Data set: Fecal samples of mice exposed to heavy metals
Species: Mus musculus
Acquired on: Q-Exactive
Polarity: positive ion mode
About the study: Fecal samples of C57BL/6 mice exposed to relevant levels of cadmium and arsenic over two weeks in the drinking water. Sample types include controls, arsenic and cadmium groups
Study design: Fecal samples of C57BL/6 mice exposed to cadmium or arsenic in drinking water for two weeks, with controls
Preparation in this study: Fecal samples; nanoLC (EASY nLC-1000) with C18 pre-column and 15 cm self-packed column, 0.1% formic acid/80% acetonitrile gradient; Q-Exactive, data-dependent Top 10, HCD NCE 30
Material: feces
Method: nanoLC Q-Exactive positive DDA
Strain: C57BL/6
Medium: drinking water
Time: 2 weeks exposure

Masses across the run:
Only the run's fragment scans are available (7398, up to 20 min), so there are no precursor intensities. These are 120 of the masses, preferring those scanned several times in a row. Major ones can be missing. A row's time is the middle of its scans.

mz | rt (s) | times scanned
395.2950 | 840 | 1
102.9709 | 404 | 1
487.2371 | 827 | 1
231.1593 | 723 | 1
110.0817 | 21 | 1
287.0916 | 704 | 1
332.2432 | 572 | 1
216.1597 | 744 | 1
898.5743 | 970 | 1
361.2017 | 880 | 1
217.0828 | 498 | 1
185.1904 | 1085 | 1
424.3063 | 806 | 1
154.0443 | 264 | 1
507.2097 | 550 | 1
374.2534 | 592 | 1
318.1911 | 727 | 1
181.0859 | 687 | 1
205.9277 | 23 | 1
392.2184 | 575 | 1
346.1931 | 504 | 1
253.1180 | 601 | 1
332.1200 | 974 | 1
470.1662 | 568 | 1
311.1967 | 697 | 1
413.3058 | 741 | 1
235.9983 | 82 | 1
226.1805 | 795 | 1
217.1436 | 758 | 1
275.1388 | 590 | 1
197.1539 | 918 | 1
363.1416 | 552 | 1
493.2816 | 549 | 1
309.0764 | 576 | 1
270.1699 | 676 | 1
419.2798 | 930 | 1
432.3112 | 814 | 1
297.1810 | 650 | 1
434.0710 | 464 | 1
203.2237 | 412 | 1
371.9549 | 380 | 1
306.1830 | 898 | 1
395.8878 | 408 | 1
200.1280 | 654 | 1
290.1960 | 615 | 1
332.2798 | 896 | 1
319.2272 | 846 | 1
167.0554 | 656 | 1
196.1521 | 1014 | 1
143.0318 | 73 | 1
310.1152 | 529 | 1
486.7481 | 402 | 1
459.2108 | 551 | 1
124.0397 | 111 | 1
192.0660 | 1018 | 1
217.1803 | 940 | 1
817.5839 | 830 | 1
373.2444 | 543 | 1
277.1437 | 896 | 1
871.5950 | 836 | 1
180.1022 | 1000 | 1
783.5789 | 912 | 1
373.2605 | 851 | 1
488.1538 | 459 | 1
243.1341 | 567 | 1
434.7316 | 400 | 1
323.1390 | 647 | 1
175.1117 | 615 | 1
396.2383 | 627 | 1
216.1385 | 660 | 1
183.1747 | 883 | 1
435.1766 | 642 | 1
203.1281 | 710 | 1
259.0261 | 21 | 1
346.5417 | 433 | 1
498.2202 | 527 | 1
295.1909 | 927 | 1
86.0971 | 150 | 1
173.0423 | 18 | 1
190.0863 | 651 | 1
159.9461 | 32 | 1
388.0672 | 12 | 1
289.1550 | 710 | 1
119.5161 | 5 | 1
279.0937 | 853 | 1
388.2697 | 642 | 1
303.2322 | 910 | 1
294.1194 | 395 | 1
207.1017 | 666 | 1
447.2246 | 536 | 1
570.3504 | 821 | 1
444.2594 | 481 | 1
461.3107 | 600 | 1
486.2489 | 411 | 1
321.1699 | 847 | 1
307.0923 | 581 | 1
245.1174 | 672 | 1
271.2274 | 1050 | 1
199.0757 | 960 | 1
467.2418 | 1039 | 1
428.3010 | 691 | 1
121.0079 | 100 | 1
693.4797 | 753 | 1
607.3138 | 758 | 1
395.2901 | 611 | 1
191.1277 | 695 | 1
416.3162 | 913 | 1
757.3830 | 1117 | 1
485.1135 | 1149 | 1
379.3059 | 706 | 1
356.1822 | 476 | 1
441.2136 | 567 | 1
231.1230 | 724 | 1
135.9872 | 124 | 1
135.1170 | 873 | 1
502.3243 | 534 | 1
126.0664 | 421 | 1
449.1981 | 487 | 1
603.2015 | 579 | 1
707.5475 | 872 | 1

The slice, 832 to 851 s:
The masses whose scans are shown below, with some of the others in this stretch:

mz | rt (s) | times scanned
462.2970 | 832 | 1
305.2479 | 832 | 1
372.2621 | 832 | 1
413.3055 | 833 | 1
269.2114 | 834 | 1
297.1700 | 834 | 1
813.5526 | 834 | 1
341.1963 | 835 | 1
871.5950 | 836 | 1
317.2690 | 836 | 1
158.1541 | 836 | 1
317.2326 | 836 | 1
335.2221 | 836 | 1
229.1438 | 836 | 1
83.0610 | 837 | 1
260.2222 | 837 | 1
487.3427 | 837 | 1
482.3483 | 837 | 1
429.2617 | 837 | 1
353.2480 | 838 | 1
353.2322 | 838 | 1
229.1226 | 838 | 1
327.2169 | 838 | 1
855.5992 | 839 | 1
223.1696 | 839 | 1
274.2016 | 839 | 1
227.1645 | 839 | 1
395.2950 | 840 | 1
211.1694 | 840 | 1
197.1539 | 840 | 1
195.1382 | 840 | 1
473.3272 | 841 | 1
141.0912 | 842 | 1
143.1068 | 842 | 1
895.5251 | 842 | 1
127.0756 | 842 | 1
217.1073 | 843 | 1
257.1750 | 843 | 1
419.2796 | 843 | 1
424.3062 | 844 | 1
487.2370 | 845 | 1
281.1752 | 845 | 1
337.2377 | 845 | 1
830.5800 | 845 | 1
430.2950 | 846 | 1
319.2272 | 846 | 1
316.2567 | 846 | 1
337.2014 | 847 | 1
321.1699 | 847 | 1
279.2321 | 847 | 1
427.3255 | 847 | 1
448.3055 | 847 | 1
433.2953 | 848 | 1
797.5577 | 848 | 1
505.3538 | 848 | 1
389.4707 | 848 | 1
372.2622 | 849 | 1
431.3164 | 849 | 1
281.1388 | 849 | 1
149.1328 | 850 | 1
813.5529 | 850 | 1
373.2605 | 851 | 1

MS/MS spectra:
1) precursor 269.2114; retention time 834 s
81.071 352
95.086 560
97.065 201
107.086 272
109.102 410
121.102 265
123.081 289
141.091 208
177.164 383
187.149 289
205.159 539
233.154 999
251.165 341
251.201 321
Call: The ion is C16H29O3+.
Annotated peaks: 81.071 = C6H9+ (C10H20O3 lost); 95.086 = C7H11+ (C9H18O3 lost); 97.065 = C6H9O+ (C10H20O2 lost); 107.086 = C8H11+ (C8H18O3 lost); 109.102 = C8H13+ (C8H16O3 lost); 121.102 = C9H13+ (C7H16O3 lost); 123.081 = C8H11O+ (C8H18O2 lost); 141.091 = C8H13O2+ (C8H16O lost); 177.164 = C13H21+ (C3H8O3 lost); 187.149 = C14H19+; 205.159 = C14H21O+; 251.201 = C16H27O2+ (H2O lost)

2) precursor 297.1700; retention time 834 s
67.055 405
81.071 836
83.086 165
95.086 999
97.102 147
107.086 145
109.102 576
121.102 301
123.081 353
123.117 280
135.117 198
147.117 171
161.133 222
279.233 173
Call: The ion is C16H25O5+. A better scan would help confirm this.
Annotated peaks: 67.055 = C5H7+; 81.071 = C6H9+; 83.086 = C6H11+; 95.086 = C7H11+; 97.102 = C7H13+; 107.086 = C8H11+ (C8H14O5 lost); 109.102 = C8H13+ (C8H12O5 lost); 121.102 = C9H13+ (C7H12O5 lost); 123.081 = C8H11O+ (C8H14O4 lost); 123.117 = C9H15+ (C7H10O5 lost); 135.117 = C10H15+ (C6H10O5 lost); 147.117 = C11H15+ (C5H10O5 lost); 161.133 = C12H17+ (C4H8O5 lost)

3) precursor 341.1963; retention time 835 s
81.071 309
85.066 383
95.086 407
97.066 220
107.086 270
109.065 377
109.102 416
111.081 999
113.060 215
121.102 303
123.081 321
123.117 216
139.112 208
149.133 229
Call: Ion C18H29O6+, likely [M+H]+ of C18H28O6; structure open.
Annotated peaks: 81.071 = C6H9+; 85.066 = C5H9O+; 95.086 = C7H11+; 97.066 = C6H9O+; 107.086 = C8H11+; 109.065 = C7H9O+; 109.102 = C8H13+; 111.081 = C7H11O+; 113.060 = C6H9O2+; 121.102 = C9H13+; 123.081 = C8H11O+; 123.117 = C9H15+; 139.112 = C9H15O+; 149.133 = C11H17+ (C7H12O6 lost)

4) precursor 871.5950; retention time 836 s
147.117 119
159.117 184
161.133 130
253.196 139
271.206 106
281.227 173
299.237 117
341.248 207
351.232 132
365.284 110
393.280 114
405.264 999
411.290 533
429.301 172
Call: Small ions: 161.133 C12H17+, 159.117 C12H15+, 147.117 C11H15+.

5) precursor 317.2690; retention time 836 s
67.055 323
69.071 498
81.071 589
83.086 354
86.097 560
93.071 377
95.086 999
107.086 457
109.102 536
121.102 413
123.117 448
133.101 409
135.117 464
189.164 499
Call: Small ions: 109.102 C8H13+, 107.086 C8H11+, 95.086 C7H11+, 93.071 C7H9+, 86.097 C5H12N+, 83.086 C6H11+, 81.071 C6H9+, 69.071 C5H9+, 67.055 C5H7+.

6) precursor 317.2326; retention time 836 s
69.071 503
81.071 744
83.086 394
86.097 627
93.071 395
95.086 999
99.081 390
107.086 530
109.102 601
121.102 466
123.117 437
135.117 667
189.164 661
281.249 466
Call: Small ions: 123.117 C9H15+, 109.102 C8H13+, 107.086 C8H11+, 99.081 C6H11O+, 95.086 C7H11+, 93.071 C7H9+, 86.097 C5H12N+, 83.086 C6H11+, 81.071 C6H9+, 69.071 C5H9+.

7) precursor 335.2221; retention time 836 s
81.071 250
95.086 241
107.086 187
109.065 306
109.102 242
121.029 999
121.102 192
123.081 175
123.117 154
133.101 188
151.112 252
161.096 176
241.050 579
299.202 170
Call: Ion C20H31O4+, likely [M+H]+ of C20H30O4; structure open.
Annotated peaks: 81.071 = C6H9+; 95.086 = C7H11+; 107.086 = C8H11+; 109.065 = C7H9O+; 109.102 = C8H13+; 121.029 = C7H5O2+; 121.102 = C9H13+; 123.081 = C8H11O+; 123.117 = C9H15+; 133.101 = C10H13+; 151.112 = C10H15O+ (C10H16O3 lost); 161.096 = C11H13O+ (C9H18O3 lost); 299.202 = C20H27O2+ (2 H2O lost)

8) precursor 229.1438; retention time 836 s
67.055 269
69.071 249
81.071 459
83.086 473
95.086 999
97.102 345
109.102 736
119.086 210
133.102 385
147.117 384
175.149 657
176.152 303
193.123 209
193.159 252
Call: Likely the lipid FA 12:2;O2 (C12H20O4, [M+H]+).
Annotated peaks: 67.055 = C5H7+ (C7H14O4 lost); 69.071 = C5H9+ (C7H12O4 lost); 81.071 = C6H9+ (C6H12O4 lost); 83.086 = C6H11+ (C6H10O4 lost); 95.086 = C7H11+ (C5H10O4 lost); 97.102 = C7H13+ (C5H8O4 lost); 109.102 = C8H13+ (C4H8O4 lost); 119.086 = C9H11+; 133.102 = C10H13+; 147.117 = C11H15+; 193.123 = C12H17O2+ (2 H2O lost)

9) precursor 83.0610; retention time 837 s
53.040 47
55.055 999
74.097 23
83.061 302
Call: The ion is C4H7N2+. A better scan would help confirm this.

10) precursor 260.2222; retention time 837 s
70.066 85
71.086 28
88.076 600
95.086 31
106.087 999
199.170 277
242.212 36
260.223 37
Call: [M+H]+ of C14H29NO3, probably N,N-bis(2-hydroxyethyl)decanamide, CCCCCCCCCC(=O)N(CCO)CCO. Likely class: Fatty Acyls.
Annotated peaks: 70.066 = C4H8N+ (C10H22O3 lost); 88.076 = C4H10NO+ (C10H20O2 lost); 106.087 = C4H12NO2+ (piece *N(CCO)CCO); 199.170 = C12H23O2+ (C2H7NO lost); 260.223 = C14H30NO3+ precursor
Structure candidates for C14H29NO3 [M+H]+, most likely first: N,N-bis(2-hydroxyethyl)decanamide, CCCCCCCCCC(=O)N(CCO)CCO (0.77); none of these (0.23)

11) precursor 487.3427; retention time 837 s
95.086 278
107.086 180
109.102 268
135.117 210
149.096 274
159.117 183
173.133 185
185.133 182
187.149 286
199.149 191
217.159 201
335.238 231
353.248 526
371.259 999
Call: Ion C30H47O5+, likely [M+H]+ of C30H46O5; structure open.
Annotated peaks: 95.086 = C7H11+; 107.086 = C8H11+; 109.102 = C8H13+; 135.117 = C10H15+; 149.096 = C10H13O+; 159.117 = C12H15+; 173.133 = C13H17+; 185.133 = C14H17+; 187.149 = C14H19+; 199.149 = C15H19+; 217.159 = C15H21O+; 353.248 = C24H33O2+ (C6H14O3 lost); 371.259 = C24H35O3+ (C6H12O2 lost)

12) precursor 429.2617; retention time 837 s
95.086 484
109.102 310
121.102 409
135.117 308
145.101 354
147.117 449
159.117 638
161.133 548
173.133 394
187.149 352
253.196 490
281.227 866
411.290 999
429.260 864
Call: Small ions: 173.133 C13H17+, 161.133 C12H17+, 159.117 C12H15+, 147.117 C11H15+, 145.101 C11H13+, 135.117 C10H15+, 121.102 C9H13+, 109.102 C8H13+, 95.086 C7H11+.

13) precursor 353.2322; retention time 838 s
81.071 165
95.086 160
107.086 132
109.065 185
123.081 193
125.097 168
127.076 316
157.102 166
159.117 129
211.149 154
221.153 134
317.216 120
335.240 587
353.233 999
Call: Ion C20H33O5+, likely [M+H]+ of C20H32O5; structure open.
Annotated peaks: 81.071 = C6H9+; 95.086 = C7H11+; 107.086 = C8H11+; 109.065 = C7H9O+; 123.081 = C8H11O+; 125.097 = C8H13O+; 127.076 = C7H11O2+; 157.102 = C12H13+; 159.117 = C12H15+ (C8H18O5 lost); 353.233 = C20H33O5+ precursor

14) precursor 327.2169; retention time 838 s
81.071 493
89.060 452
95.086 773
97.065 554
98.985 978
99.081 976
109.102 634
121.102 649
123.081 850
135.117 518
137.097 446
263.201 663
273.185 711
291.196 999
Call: Tentative composition C18H31O5+.
Annotated peaks: 81.071 = C6H9+; 95.086 = C7H11+; 97.065 = C6H9O+; 99.081 = C6H11O+; 109.102 = C8H13+; 121.102 = C9H13+; 123.081 = C8H11O+; 135.117 = C10H15+ (C8H16O5 lost); 137.097 = C9H13O+ (C9H18O4 lost); 263.201 = C17H27O2+ (CH2O2 + H2O lost); 273.185 = C18H25O2+ (3 H2O lost); 291.196 = C18H27O3+ (2 H2O lost)

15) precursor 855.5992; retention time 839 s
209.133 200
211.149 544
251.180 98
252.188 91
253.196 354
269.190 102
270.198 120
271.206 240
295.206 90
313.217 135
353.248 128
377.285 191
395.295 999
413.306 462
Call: Unknown.

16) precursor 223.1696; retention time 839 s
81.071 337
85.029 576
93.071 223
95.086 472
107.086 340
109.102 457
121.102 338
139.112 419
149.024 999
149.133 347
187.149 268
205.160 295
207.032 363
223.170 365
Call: Ion C14H23O2+, likely [M+H]+ of C14H22O2; structure open.
Annotated peaks: 81.071 = C6H9+ (C8H14O2 lost); 85.029 = C4H5O2+ (C10H18 lost); 93.071 = C7H9+ (C7H14O2 lost); 95.086 = C7H11+ (C7H12O2 lost); 107.086 = C8H11+ (C6H12O2 lost); 109.102 = C8H13+ (C6H10O2 lost); 121.102 = C9H13+ (C5H10O2 lost); 139.112 = C9H15O+ (C5H8O lost); 149.133 = C11H17+ (C3H6O2 lost); 187.149 = C14H19+ (2 H2O lost); 205.160 = C14H21O+ (H2O lost); 223.170 = C14H23O2+ precursor

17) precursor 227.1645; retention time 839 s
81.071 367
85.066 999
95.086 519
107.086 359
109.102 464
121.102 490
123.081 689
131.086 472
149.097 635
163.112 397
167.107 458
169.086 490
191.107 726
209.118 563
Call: Ion C13H23O3+, likely [M+H]+ of C13H22O3; structure open.
Annotated peaks: 81.071 = C6H9+ (C7H14O3 lost); 85.066 = C5H9O+ (C8H14O2 lost); 95.086 = C7H11+ (C6H12O3 lost); 107.086 = C8H11+ (C5H12O3 lost); 109.102 = C8H13+ (C5H10O3 lost); 121.102 = C9H13+ (C4H10O3 lost); 123.081 = C8H11O+ (C5H12O2 lost); 131.086 = C10H11+; 149.097 = C10H13O+; 163.112 = C11H15O+; 167.107 = C10H15O2+ (C3H8O lost); 169.086 = C9H13O3+ (C4H10 lost)

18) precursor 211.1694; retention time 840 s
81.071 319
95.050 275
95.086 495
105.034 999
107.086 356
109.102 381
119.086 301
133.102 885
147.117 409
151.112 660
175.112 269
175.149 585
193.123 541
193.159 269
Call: Ion C13H23O2+, likely [M+H]+ of C13H22O2; structure open.
Annotated peaks: 81.071 = C6H9+ (C7H14O2 lost); 95.050 = C6H7O+ (C7H16O lost); 95.086 = C7H11+ (C6H12O2 lost); 107.086 = C8H11+ (C5H12O2 lost); 109.102 = C8H13+ (C5H10O2 lost); 133.102 = C10H13+; 147.117 = C11H15+; 151.112 = C10H15O+ (C3H8O lost); 175.149 = C13H19+ (2 H2O lost); 193.159 = C13H21O+ (H2O lost)

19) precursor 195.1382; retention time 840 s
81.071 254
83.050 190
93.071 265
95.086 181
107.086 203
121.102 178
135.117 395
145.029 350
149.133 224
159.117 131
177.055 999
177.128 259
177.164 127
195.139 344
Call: The ion is C12H19O2+.
Annotated peaks: 81.071 = C6H9+ (C6H10O2 lost); 83.050 = C5H7O+ (C7H12O lost); 93.071 = C7H9+ (C5H10O2 lost); 95.086 = C7H11+ (C5H8O2 lost); 107.086 = C8H11+ (C4H8O2 lost); 121.102 = C9H13+ (C3H6O2 lost); 135.117 = C10H15+ (C2H4O2 lost); 149.133 = C11H17+ (CH2O2 lost); 159.117 = C12H15+ (2 H2O lost); 177.128 = C12H17O+ (H2O lost); 195.139 = C12H19O2+ precursor

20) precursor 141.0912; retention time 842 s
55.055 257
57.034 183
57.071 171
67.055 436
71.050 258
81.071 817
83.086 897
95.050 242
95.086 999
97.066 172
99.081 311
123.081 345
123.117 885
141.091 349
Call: Ion C8H13O2+, likely [M+H]+ of C8H12O2; structure open.
Annotated peaks: 55.055 = C4H7+ (C4H6O2 lost); 57.034 = C3H5O+ (C5H8O lost); 57.071 = C4H9+ (C4H4O2 lost); 67.055 = C5H7+ (C3H6O2 lost); 71.050 = C4H7O+ (C4H6O lost); 81.071 = C6H9+ (C2H4O2 lost); 83.086 = C6H11+ (C2H2O2 lost); 95.050 = C6H7O+ (C2H6O lost); 95.086 = C7H11+ (CH2O2 lost); 97.066 = C6H9O+ (C2H4O lost); 99.081 = C6H11O+ (C2H2O lost); 123.081 = C8H11O+ (H2O lost); 141.091 = C8H13O2+ precursor

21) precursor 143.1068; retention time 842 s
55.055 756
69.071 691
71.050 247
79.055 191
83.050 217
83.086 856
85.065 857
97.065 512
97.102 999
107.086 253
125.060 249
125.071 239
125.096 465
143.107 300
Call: Ion C8H15O2+, likely [M+H]+ of C8H14O2; structure open.
Annotated peaks: 55.055 = C4H7+ (C4H8O2 lost); 69.071 = C5H9+ (C3H6O2 lost); 71.050 = C4H7O+ (C4H8O lost); 79.055 = C6H7+; 83.050 = C5H7O+ (C3H8O lost); 83.086 = C6H11+ (C2H4O2 lost); 85.065 = C5H9O+ (C3H6O lost); 97.065 = C6H9O+ (C2H6O lost); 97.102 = C7H13+ (CH2O2 lost); 107.086 = C8H11+ (2 H2O lost); 125.096 = C8H13O+ (H2O lost); 143.107 = C8H15O2+ precursor

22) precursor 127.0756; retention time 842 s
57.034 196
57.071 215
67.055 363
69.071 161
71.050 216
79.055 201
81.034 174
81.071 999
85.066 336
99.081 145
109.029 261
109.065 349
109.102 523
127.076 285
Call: Ion C7H11O2+, likely [M+H]+ of C7H10O2; structure open.
Annotated peaks: 57.034 = C3H5O+ (C4H6O lost); 57.071 = C4H9+ (C3H2O2 lost); 67.055 = C5H7+ (C2H4O2 lost); 69.071 = C5H9+ (C2H2O2 lost); 71.050 = C4H7O+ (C3H4O lost); 79.055 = C6H7+ (CH4O2 lost); 81.034 = C5H5O+ (C2H6O lost); 81.071 = C6H9+ (CH2O2 lost); 85.066 = C5H9O+ (C2H2O lost); 99.081 = C6H11O+ (CO lost); 109.065 = C7H9O+ (H2O lost); 127.076 = C7H11O2+ precursor

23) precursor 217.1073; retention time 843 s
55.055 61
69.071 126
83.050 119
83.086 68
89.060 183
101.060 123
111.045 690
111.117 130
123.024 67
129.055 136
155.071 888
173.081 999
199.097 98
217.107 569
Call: [M+H]+ of C10H16O5; best candidate, uncertain: Lactone G (AA-DEG), O=C1CCCCC(=O)OCCOCCO1.
Annotated peaks: 55.055 = C4H7+ (C6H10O5 lost); 69.071 = C5H9+ (C5H8O5 lost); 83.050 = C5H7O+ (C5H10O4 lost); 83.086 = C6H11+ (C4H6O5 lost); 89.060 = C4H9O2+ (C6H8O3 lost); 101.060 = C5H9O2+ (C5H8O3 lost); 111.045 = C6H7O2+ (C4H10O3 lost); 111.117 = C8H15+ (C2H2O5 lost); 129.055 = C6H9O3+ (C4H8O2 lost); 155.071 = C8H11O3+ (C2H6O2 lost); 173.081 = C8H13O4+ (C2H4O lost); 199.097 = C10H15O4+ (H2O lost); 217.107 = C10H17O5+ precursor
Structure candidates for C10H16O5 [M+H]+, most likely first: Lactone G (AA-DEG), O=C1CCCCC(=O)OCCOCCO1 (0.60); none of these (0.40)

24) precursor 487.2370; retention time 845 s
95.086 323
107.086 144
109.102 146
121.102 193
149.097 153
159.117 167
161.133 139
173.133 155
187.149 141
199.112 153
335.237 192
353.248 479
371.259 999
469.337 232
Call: Tentative composition C24H39O8S+. A better scan would help confirm this.
Annotated peaks: 95.086 = C7H11+; 107.086 = C8H11+; 109.102 = C8H13+; 121.102 = C9H13+; 149.097 = C10H13O+; 159.117 = C12H15+; 161.133 = C12H17+; 173.133 = C13H17+; 187.149 = C14H19+; 199.112 = C14H15O+
Structure candidates for C24H38O8S [M+H]+, most likely first: CC(CCC(=O)O)C1CCC2C3C(OS(=O)(=O)O)CC4CC(=O)CCC4(C)C3CC(O)C12C (0.14); none of these (0.86)

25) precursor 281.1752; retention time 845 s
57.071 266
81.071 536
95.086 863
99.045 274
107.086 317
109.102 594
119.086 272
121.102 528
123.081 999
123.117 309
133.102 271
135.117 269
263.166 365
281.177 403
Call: Tentative composition C16H25O4+.
Annotated peaks: 57.071 = C4H9+; 81.071 = C6H9+; 95.086 = C7H11+ (C9H14O4 lost); 99.045 = C5H7O2+ (C11H18O2 lost); 107.086 = C8H11+ (C8H14O4 lost); 109.102 = C8H13+ (C8H12O4 lost); 119.086 = C9H11+ (C7H14O4 lost); 121.102 = C9H13+ (C7H12O4 lost); 123.081 = C8H11O+ (C8H14O3 lost); 123.117 = C9H15+ (C7H10O4 lost); 133.102 = C10H13+ (C6H12O4 lost); 135.117 = C10H15+ (C6H10O4 lost); 263.166 = C16H23O3+ (H2O lost); 281.177 = C16H25O4+ precursor

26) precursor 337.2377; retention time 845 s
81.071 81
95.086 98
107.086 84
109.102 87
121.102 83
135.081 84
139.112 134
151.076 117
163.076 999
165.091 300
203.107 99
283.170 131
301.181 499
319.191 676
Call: Ion C20H33O4+, likely [M+H]+ of C20H32O4; structure open.
Annotated peaks: 81.071 = C6H9+; 95.086 = C7H11+; 107.086 = C8H11+; 109.102 = C8H13+; 121.102 = C9H13+; 135.081 = C9H11O+; 139.112 = C9H15O+ (C11H18O3 lost); 151.076 = C9H11O2+ (C11H22O2 lost); 163.076 = C10H11O2+ (C10H22O2 lost); 165.091 = C10H13O2+ (C10H20O2 lost)

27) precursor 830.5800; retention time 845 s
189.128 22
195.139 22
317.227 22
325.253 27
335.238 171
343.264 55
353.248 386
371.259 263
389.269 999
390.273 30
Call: Tentatively CC(CCC(=O)O)C1CCC2C3C(=O)C(O)C4CC(O)CCC4(C)C3CCC12C or a related isomer (C24H38O5, [2M+NH4]+). Likely class: Steroids and steroid derivatives. Another ion of the same compound would help confirm this.
Annotated peaks: 335.238 = C24H31O+; 343.264 = C23H35O2+; 353.248 = C24H33O2+; 371.259 = C24H35O3+; 389.269 = C24H37O4+

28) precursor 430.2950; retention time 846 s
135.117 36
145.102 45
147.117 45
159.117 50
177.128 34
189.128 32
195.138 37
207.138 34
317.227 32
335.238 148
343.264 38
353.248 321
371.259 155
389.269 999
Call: Formula candidates: C26H40NO4+, score 0.84. If C26H40NO4+: fragment formulas: 389.269 C24H37O4+, 371.259 C24H35O3+, 353.248 C24H33O2+, 335.238 C24H31O+, 159.117 C12H15+, 147.117 C11H15+, 145.102 C11H13+.

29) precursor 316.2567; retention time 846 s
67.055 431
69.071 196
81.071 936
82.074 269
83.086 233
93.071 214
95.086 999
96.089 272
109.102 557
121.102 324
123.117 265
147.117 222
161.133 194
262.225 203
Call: Precursor loses 3 H2O to 262.225. Small ions: 109.102 C8H13+, 95.086 C7H11+, 93.071 C7H9+, 83.086 C6H11+, 81.071 C6H9+, 69.071 C5H9+, 67.055 C5H7+.

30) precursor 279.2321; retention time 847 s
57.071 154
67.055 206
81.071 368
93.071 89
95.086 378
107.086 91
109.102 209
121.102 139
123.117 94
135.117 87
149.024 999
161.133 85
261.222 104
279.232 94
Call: The ion is C18H31O2+. Likely class: Fatty Acyls.
Annotated peaks: 57.071 = C4H9+; 67.055 = C5H7+; 81.071 = C6H9+ (C12H22O2 lost); 93.071 = C7H9+ (C11H22O2 lost); 95.086 = C7H11+ (C11H20O2 lost); 107.086 = C8H11+ (C10H20O2 lost); 109.102 = C8H13+ (C10H18O2 lost); 121.102 = C9H13+ (C9H18O2 lost); 123.117 = C9H15+ (C9H16O2 lost); 135.117 = C10H15+ (C8H16O2 lost); 161.133 = C12H17+ (C6H14O2 lost); 261.222 = C18H29O+ (H2O lost); 279.232 = C18H31O2+ precursor

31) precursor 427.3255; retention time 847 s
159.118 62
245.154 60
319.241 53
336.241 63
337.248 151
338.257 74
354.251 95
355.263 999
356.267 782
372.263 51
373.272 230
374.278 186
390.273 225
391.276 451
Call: The ion is C24H44NO5+. The selected precursor is its M+1 isotope peak.

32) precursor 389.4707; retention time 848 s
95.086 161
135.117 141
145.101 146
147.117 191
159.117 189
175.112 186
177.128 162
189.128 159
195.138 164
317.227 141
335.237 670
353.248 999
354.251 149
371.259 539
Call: Small ions: 159.117 C12H15+, 147.117 C11H15+, 145.101 C11H13+, 135.117 C10H15+, 95.086 C7H11+.

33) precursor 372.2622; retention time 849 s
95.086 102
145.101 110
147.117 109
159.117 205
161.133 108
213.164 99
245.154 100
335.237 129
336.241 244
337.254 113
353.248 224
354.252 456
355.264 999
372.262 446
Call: The ion is C24H35O3+. The selected precursor is its M+1 isotope peak.

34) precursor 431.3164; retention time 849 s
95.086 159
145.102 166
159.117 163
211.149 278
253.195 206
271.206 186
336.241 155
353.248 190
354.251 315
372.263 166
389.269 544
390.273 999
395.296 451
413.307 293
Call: The ion is C27H43O4+. Likely class: Steroids and steroid derivatives.
Annotated peaks: 95.086 = C7H11+; 145.102 = C11H13+; 159.117 = C12H15+; 211.149 = C16H19+; 253.195 = C19H25+ (C8H18O4 lost); 271.206 = C19H27O+ (C8H16O3 lost); 353.248 = C24H33O2+; 389.269 = C24H37O4+ (C3H6 lost); 395.296 = C27H39O2+ (2 H2O lost); 413.307 = C27H41O3+ (H2O lost)

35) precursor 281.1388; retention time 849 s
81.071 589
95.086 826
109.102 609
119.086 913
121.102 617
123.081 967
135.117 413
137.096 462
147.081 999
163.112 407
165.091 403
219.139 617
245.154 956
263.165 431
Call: Ion C15H21O5+, likely [M+H]+ of C15H20O5; structure open.
Annotated peaks: 81.071 = C6H9+; 95.086 = C7H11+ (C8H10O5 lost); 109.102 = C8H13+ (C7H8O5 lost); 119.086 = C9H11+ (C6H10O5 lost); 121.102 = C9H13+ (C6H8O5 lost); 123.081 = C8H11O+ (C7H10O4 lost); 135.117 = C10H15+ (C5H6O5 lost); 137.096 = C9H13O+ (C6H8O4 lost); 147.081 = C10H11O+ (C5H10O4 lost); 163.112 = C11H15O+ (C4H6O4 lost); 165.091 = C10H13O2+ (C5H8O3 lost); 219.139 = C14H19O2+ (CH2O3 lost)
Structure candidates for C15H20O5 [M+H]+, most likely first: Phaseic acid, CC(C=CC1(O)C2(C)COC1(C)CC(=O)C2)=CC(=O)O (0.17); none of these (0.83)

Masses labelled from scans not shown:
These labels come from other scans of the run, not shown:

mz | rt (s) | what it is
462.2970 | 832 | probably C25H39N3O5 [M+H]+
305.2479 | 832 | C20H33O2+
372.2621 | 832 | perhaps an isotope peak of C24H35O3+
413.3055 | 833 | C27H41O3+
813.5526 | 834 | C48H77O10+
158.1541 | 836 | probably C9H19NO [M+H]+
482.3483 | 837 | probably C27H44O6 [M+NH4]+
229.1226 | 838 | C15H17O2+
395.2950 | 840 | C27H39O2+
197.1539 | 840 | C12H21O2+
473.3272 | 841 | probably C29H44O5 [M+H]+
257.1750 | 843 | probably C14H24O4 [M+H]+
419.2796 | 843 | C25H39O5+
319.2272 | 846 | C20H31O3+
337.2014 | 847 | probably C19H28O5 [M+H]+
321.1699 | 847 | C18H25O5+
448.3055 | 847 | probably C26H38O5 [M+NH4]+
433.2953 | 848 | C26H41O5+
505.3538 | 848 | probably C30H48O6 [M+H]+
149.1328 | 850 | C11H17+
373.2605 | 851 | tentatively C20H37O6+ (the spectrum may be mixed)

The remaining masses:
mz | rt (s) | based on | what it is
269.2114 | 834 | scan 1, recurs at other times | C16H29O3+ (perhaps background, or a peak's tail)
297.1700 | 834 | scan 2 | probably C16H25O5+
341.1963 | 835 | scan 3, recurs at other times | probably C18H28O6 [M+H]+ (perhaps background, or a peak's tail)
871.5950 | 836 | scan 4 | unknown
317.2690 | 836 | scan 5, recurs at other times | unknown (perhaps background, or a peak's tail)
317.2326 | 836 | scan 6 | unknown
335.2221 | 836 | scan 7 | probably C20H30O4 [M+H]+
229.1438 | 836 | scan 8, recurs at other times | likely FA 12:2;O2, C12H20O4 [M+H]+ (perhaps background, or a peak's tail)
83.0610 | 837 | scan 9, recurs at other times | probably C4H7N2+ (perhaps background, or a peak's tail)
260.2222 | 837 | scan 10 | likely N,N-bis(2-hydroxyethyl)decanamide, C14H29NO3 [M+H]+, usually a lab contaminant
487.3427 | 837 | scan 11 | probably C30H46O5 [M+H]+
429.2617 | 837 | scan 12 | unknown
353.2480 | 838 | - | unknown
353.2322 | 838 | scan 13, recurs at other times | probably C20H32O5 [M+H]+ (perhaps background, or a peak's tail)
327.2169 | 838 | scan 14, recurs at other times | tentatively C18H31O5+ (perhaps background, or a peak's tail)
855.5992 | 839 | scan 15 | unknown
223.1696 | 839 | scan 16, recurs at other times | probably C14H22O2 [M+H]+ (perhaps background, or a peak's tail)
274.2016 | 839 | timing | probably [M+NH4]+ of the molecule that gives 257.1750 (C14H24O4)
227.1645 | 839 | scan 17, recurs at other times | probably C13H22O3 [M+H]+ (perhaps background, or a peak's tail)
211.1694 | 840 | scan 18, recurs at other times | probably C13H22O2 [M+H]+ (perhaps background, or a peak's tail)
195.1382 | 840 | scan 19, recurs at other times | C12H19O2+ (perhaps background, or a peak's tail)
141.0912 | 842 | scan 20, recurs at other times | probably C8H12O2 [M+H]+ (perhaps background, or a peak's tail)
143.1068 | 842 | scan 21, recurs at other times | probably C8H14O2 [M+H]+ (perhaps background, or a peak's tail)
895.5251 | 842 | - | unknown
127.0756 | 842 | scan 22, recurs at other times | probably C7H10O2 [M+H]+ (perhaps background, or a peak's tail)
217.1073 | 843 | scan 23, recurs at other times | tentatively Lactone G (AA-DEG), C10H16O5 [M+H]+, usually a lab contaminant (perhaps background, or a peak's tail)
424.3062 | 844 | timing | probably [M+NH4]+ of the molecule that gives 830.5800 (C24H38O5)
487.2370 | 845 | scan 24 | tentatively C24H39O8S+
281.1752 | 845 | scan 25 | tentatively C16H25O4+
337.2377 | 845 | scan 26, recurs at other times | probably C20H32O4 [M+H]+ (perhaps background, or a peak's tail)
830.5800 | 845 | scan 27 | tentatively CC(CCC(=O)O)C1CCC2C3C(=O)C(O)C4CC(O)CCC4(C)C3CCC12C or an isomer, C24H38O5 [2M+NH4]+
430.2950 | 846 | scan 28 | unknown
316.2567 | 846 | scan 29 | unknown
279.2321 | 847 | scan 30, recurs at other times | C18H31O2+ (perhaps background, or a peak's tail)
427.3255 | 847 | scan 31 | perhaps an isotope peak of C24H44NO5+
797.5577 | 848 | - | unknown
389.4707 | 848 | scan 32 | unknown
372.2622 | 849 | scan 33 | perhaps an isotope peak of C24H35O3+
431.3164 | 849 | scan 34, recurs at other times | C27H43O4+ (perhaps background, or a peak's tail)
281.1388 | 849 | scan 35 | probably C15H20O5 [M+H]+
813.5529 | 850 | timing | probably [2M+H]+ of the molecule that gives 830.5800 (C24H38O5)

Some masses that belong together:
- At 843 s, 2 masses probably come from one molecule, C14H24O4: 257.1750 [M+H]+ and 274.2016 [M+NH4]+.
- At 845 s, 3 masses probably come from one molecule, tentatively CC(CCC(=O)O)C1CCC2C3C(=O)C(O)C4CC(O)CCC4(C)C3CCC12C or an isomer (C24H38O5): 830.5800 [2M+NH4]+, 424.3062 [M+NH4]+ and 813.5529 [2M+H]+.